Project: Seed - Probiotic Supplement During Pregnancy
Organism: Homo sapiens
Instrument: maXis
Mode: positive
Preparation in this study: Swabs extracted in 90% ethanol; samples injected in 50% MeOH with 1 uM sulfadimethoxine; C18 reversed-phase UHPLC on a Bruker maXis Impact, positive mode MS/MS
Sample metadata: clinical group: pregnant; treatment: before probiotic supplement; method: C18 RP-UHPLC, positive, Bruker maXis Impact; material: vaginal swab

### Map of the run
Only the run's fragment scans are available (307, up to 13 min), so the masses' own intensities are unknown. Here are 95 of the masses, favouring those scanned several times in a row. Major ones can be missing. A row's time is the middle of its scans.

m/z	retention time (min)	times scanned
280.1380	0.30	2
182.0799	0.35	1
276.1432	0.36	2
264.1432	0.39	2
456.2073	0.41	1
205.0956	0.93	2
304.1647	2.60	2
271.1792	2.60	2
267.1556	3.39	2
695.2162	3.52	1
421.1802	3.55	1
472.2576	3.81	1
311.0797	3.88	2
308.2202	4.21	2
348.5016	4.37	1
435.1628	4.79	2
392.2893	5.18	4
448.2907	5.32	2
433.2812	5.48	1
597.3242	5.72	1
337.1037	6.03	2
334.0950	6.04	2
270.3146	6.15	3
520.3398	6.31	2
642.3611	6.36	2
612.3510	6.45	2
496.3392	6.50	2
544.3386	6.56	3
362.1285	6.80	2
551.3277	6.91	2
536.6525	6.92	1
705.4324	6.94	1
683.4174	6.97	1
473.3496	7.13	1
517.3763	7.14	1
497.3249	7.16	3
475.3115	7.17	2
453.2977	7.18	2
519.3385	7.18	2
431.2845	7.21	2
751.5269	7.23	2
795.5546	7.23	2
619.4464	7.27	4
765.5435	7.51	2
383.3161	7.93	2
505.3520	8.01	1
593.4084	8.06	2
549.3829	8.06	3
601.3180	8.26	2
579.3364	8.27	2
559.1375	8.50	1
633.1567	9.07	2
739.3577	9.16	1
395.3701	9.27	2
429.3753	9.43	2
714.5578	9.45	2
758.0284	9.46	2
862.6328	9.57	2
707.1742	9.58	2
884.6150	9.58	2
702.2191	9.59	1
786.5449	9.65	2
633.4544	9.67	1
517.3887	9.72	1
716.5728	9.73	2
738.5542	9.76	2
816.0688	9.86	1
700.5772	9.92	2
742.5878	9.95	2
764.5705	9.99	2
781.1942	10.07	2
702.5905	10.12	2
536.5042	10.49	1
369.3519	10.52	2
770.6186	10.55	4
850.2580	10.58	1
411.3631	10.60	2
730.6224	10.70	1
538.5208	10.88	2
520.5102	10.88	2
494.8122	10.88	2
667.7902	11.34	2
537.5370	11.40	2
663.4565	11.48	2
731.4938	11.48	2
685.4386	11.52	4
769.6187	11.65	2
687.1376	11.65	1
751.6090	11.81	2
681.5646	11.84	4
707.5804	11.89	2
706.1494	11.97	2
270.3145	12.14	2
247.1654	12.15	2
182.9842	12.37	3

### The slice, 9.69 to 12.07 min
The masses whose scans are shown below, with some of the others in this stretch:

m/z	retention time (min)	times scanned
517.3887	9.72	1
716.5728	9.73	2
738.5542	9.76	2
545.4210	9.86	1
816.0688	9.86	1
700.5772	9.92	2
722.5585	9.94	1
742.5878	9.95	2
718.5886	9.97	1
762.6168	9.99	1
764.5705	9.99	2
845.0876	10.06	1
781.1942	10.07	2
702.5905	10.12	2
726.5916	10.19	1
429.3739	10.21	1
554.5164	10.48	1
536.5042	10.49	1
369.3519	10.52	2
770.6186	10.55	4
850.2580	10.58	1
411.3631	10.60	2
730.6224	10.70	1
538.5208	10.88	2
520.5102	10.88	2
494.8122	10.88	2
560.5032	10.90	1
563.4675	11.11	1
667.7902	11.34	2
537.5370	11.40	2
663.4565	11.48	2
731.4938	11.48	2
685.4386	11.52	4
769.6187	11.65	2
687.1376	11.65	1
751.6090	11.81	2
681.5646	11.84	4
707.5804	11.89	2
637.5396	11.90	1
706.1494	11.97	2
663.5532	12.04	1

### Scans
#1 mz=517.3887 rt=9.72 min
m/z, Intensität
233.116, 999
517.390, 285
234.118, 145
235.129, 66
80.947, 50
Ion C30H54NaO5+, likely [M+Na]+ of C30H54O5; structure open. A better scan would help confirm this. (p = 0.78).
Fragment ions:
- 233.116 C14H17O3+

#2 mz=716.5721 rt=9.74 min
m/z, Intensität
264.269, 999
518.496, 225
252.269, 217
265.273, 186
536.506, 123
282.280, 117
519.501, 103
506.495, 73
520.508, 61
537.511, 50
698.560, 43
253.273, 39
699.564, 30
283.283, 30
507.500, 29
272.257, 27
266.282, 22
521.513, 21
Ion C40H78NO9+, likely [M+H]+ of C40H77NO9; structure open. (p = 1.00).
Fragment ions:
- 252.269 C17H34N+
- 264.269 C18H34N+
- 282.280 C18H36NO+
- 506.495 C33H64NO2+
- 520.508 C34H66NO2+

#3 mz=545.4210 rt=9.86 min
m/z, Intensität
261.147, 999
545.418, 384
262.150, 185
Ion C32H58NaO5+, likely [M+Na]+ of C32H58O5; structure open. A better scan would help confirm this. (p = 0.77).
Fragment ions:
- 261.147 C16H21O3+
- 545.418 precursor

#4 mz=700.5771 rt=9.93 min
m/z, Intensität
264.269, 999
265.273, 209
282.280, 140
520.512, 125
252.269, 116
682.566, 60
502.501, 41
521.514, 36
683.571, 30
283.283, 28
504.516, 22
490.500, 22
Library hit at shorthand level: HexCer 18:1;O2/16:0 | C40H77NO8 | [M+H]+.
Fragment ions:
- 252.269 C17H34N+
- 264.269 C18H34N+
- 282.280 C18H36NO+
- 504.516 C34H66NO+

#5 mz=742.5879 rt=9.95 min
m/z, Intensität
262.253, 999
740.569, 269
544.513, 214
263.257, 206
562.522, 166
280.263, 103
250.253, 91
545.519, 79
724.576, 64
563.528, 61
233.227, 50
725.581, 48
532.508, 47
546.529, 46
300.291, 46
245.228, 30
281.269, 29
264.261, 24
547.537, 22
Ion C42H80NO9+, likely [M+H]+ of C42H79NO9; structure open. (p = 0.97).
Fragment ions:
- 250.253 C17H32N+
- 262.253 C18H32N+
- 280.263 C18H34NO+
- 532.508 C35H66NO2+

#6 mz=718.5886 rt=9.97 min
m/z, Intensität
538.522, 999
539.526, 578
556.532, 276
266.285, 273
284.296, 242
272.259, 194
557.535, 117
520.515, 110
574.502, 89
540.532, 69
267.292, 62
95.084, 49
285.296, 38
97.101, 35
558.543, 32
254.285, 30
Probably HexCer 34:0;O3, C40H79NO9, as [M+H]+. (p = 0.79).
Fragment ions:
- 95.084 C7H11+
- 266.285 C18H36N+
- 574.502 C33H68NO6+

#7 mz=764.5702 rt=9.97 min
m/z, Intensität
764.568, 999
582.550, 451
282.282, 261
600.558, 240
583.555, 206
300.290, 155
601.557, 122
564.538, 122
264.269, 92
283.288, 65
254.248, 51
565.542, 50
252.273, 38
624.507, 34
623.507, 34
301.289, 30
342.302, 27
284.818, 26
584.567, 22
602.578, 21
Elutes with scan 5, and together they fit one molecule, C42H79NO9, as [M+H]+ there and [M+Na]+ here. Probably HexCer 36:2;O3, C42H79NO9, as [M+Na]+. This ion alone may not settle the call. (p = 0.80).
Fragment ions:
- 254.248 C16H32NO+
- 264.269 C18H34N+
- 300.290 C18H38NO2+
- 301.289 C22H37+
- 564.538 C38H71NNa+
- 623.507 C34H71O9+

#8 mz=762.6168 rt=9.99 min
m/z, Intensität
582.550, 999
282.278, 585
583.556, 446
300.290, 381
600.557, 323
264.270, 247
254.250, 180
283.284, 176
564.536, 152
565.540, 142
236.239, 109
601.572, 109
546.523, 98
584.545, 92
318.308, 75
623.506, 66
Precursor loses C6H10O5 to 600.557, C6H12O6 to 582.550. No confident formula. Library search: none.

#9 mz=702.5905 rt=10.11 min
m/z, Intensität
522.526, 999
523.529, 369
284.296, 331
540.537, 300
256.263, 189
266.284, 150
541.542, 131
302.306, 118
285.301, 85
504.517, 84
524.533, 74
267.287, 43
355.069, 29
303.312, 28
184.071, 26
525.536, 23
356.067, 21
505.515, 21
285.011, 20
Tentatively the lipid HexCer 34:0;O2 (C40H79NO8, [M+H]+). (p = 0.64).
Fragment ions:
- 256.263 C16H34NO+
- 266.284 C18H36N+
- 302.306 C18H40NO2+
- 522.526 C34H68NO2+
- 540.537 C34H70NO3+

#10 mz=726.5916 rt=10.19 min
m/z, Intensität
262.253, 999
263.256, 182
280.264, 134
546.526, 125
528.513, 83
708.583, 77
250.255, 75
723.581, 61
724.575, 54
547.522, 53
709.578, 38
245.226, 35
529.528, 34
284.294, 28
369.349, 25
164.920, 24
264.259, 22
Tentatively the lipid HexCer 36:2;O2 (C42H79NO8, [M+H]+). (p = 0.63).
Fragment ions:
- 262.253 C18H32N+
- 280.264 C18H34NO+
- 528.513 C36H66NO+
- 546.526 C36H68NO2+
- 547.522 C40H67+

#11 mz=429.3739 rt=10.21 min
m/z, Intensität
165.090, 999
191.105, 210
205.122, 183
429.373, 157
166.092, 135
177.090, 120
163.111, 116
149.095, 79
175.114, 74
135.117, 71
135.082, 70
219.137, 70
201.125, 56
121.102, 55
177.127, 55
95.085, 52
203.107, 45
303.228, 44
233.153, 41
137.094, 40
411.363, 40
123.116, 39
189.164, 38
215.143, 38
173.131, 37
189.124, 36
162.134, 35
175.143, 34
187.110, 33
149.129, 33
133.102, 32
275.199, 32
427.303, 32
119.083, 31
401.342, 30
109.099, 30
Ion formula probably C29H49O2+. A better scan would help confirm this. (p = 0.79).
Chance of each structure for C29H48O2 [M+H]+:
- C=C(C)CCCC(C)CCCC(C)CCCC1(C)CCc2c(C)c(O)c(C)c(C)c2O1 (0.28)
- not listed (0.72)
Fragment ions:
- 95.085 C7H11+
- 121.102 C9H13+
- 135.117 C10H15+
- 137.094 C9H13O+
- 149.095 C10H13O+
- 163.111 C11H15O+
- 165.090 C10H13O2+
- 177.090 C11H13O2+
- 177.127 C12H17O+
- 191.105 C12H15O2+
- 201.125 C14H17O+
- 203.107 C13H15O2+
- 205.122 C13H17O2+
- 219.137 C14H19O2+
- 233.153 C15H21O2+
- 303.228 C20H31O2+
- 429.373 precursor

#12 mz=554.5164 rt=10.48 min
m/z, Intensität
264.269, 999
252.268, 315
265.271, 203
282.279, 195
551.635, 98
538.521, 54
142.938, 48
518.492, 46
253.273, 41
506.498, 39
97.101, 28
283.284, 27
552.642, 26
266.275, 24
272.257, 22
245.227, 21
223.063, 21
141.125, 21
Ion C34H68NO4+, likely [M+H]+ of C34H67NO4; structure open. (p = 0.98).
Fragment ions:
- 252.268 C17H34N+
- 264.269 C18H34N+
- 282.279 C18H36NO+
- 518.492 C34H64NO2+

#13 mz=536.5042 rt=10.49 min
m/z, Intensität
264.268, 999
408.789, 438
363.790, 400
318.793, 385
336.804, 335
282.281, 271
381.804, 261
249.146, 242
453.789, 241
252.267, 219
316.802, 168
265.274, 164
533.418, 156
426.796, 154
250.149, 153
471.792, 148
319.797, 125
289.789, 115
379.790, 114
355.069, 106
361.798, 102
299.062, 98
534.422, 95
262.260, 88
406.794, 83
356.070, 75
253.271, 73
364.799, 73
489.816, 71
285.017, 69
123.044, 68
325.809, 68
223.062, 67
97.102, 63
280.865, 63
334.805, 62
Ion formula probably C34H66NO3+. Much of the strong signal is not assigned to this ion.

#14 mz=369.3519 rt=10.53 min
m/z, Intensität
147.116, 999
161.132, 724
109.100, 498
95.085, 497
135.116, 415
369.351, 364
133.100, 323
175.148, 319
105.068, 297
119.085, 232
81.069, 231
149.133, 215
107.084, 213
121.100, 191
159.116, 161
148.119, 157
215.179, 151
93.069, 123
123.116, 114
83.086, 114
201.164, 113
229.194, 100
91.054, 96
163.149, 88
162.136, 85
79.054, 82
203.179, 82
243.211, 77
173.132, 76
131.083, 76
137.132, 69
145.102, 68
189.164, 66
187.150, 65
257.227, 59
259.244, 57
Ion formula C27H45+; adduct and structure open. (p = 1.00).
Fragment ions:
- 79.054 C6H7+
- 81.069 C6H9+
- 83.086 C6H11+
- 91.054 C7H7+
- 93.069 C7H9+
- 95.085 C7H11+
- 105.068 C8H9+
- 107.084 C8H11+
- 109.100 C8H13+
- 119.085 C9H11+
- 121.100 C9H13+
- 123.116 C9H15+
- 131.083 C10H11+
- 133.100 C10H13+
- 135.116 C10H15+
- 137.132 C10H17+
- 147.116 C11H15+
- 149.133 C11H17+
- 159.116 C12H15+
- 161.132 C12H17+
- 173.132 C13H17+
- 175.148 C13H19+
- 189.164 C14H21+
- 201.164 C15H21+
- 203.179 C15H23+
- 215.179 C16H23+
- 229.194 C17H25+
- 243.211 C18H27+
- 257.227 C19H29+
- 369.351 precursor

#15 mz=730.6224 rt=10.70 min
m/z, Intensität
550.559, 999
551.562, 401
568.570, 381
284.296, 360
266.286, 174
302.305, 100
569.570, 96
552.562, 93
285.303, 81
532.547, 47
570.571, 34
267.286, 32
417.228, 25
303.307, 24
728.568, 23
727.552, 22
Probably HexCer 36:0;O2, C42H83NO8, as [M+H]+. (p = 0.84).
Fragment ions:
- 284.296 C18H38NO+
- 302.305 C18H40NO2+
- 532.547 C36H70NO+

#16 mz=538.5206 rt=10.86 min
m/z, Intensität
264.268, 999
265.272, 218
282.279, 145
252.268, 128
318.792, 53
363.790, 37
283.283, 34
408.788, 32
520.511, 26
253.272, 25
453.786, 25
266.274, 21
[M+H]+ of Cer 18:1;O2/16:0, C34H67NO3 (rule-based lipid annotation). Double-bond positions are not determined.
Fragment ions:
- 252.268 C17H34N+
- 264.268 C18H34N+
- 282.279 C18H36NO+

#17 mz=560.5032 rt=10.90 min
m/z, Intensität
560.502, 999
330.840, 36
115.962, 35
Comes out with scan 16, and together they fit one molecule, C34H67NO3, as [M+H]+ there and [M+Na]+ here. So this ion is probably C34H67NNaO3+.

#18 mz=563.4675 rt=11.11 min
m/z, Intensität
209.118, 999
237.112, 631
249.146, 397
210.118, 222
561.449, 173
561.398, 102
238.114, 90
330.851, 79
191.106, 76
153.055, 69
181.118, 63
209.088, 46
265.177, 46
Ion C35H63O5+, likely [M+H]+ of C35H62O5; structure open. A better scan would help confirm this. (p = 0.90).
Fragment ions:
- 153.055 C8H9O3+
- 191.106 C12H15O2+
- 209.118 C12H17O3+
- 237.112 C13H17O4+
- 249.146 C15H21O3+
- 265.177 C16H25O3+

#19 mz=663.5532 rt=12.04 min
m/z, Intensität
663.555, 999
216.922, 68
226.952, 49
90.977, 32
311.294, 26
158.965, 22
Likely inorganic or metal-containing ion. (p = 0.80)

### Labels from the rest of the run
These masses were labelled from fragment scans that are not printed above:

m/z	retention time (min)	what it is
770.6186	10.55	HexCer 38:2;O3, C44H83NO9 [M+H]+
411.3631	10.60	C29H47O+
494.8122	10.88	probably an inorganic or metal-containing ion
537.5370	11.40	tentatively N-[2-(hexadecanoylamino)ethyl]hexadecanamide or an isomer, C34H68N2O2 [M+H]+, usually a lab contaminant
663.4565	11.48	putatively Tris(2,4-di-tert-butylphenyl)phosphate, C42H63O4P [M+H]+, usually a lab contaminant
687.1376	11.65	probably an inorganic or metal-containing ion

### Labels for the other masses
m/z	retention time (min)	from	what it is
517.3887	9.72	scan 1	probably C30H54O5 [M+Na]+
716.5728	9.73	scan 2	probably C40H77NO9 [M+H]+
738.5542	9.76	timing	probably [M+Na]+ of the molecule that gives 716.5728 (C40H77NO9)
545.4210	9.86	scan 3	probably C32H58O5 [M+Na]+
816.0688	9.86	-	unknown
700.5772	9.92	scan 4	putatively HexCer 18:1;O2/16:0, C40H77NO8 [M+H]+
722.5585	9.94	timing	probably [M+Na]+ of the molecule that gives 700.5772 (putatively HexCer 18:1;O2/16:0)
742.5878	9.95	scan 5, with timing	probably [M+H]+ of the molecule that gives 764.5705 (likely HexCer 36:2;O3)
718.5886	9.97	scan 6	likely HexCer 34:0;O3, C40H79NO9 [M+H]+
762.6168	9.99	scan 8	unknown
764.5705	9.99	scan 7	likely HexCer 36:2;O3, C42H79NO9 [M+Na]+
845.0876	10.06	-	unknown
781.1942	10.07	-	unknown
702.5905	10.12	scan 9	tentatively HexCer 34:0;O2, C40H79NO8 [M+H]+
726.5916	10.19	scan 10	tentatively HexCer 36:2;O2, C42H79NO8 [M+H]+
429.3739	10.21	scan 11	tentatively C29H49O2+
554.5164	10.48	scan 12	probably C34H67NO4 [M+H]+
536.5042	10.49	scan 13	tentatively C34H66NO3+ (the spectrum may be mixed)
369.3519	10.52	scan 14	C27H45+
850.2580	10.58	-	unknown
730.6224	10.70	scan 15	likely HexCer 36:0;O2, C42H83NO8 [M+H]+
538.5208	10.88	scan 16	Cer 18:1;O2/16:0, C34H67NO3 [M+H]+
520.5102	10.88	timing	probably [M+H-H2O]+ of the molecule that gives 538.5208 (Cer 18:1;O2/16:0)
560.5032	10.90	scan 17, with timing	probably [M+Na]+ of the molecule that gives 538.5208 (Cer 18:1;O2/16:0)
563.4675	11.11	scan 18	probably C35H62O5 [M+H]+
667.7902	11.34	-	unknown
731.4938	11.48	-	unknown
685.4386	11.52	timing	probably [M+Na]+ of the molecule that gives 663.4565 (putatively Tris(2,4-di-tert-butylphenyl)phosphate), usually a lab contaminant
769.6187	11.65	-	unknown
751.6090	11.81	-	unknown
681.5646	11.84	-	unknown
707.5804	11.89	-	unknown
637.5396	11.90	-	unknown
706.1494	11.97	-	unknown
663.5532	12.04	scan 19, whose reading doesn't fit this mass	unknown

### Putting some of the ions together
- At 9.73 min, 2 masses probably come from one molecule, C40H77NO9: 716.5728 [M+H]+ and 738.5542 [M+Na]+.
- At 9.92 min, 2 masses probably come from one molecule, putatively HexCer 18:1;O2/16:0 (C40H77NO8): 700.5772 [M+H]+ and 722.5585 [M+Na]+.
- At 9.99 min, 2 masses probably come from one molecule, likely HexCer 36:2;O3 (C42H79NO9): 764.5705 [M+Na]+ and 742.5878 [M+H]+.
- At 10.88 min, 3 masses probably come from one molecule, Cer 18:1;O2/16:0 (C34H67NO3): 538.5208 [M+H]+, 560.5032 [M+Na]+ and 520.5102 [M+H-H2O]+.
- At 11.48 min, 2 masses probably come from one molecule, putatively Tris(2,4-di-tert-butylphenyl)phosphate (C42H63O4P), usually a lab contaminant: 663.4565 [M+H]+ and 685.4386 [M+Na]+.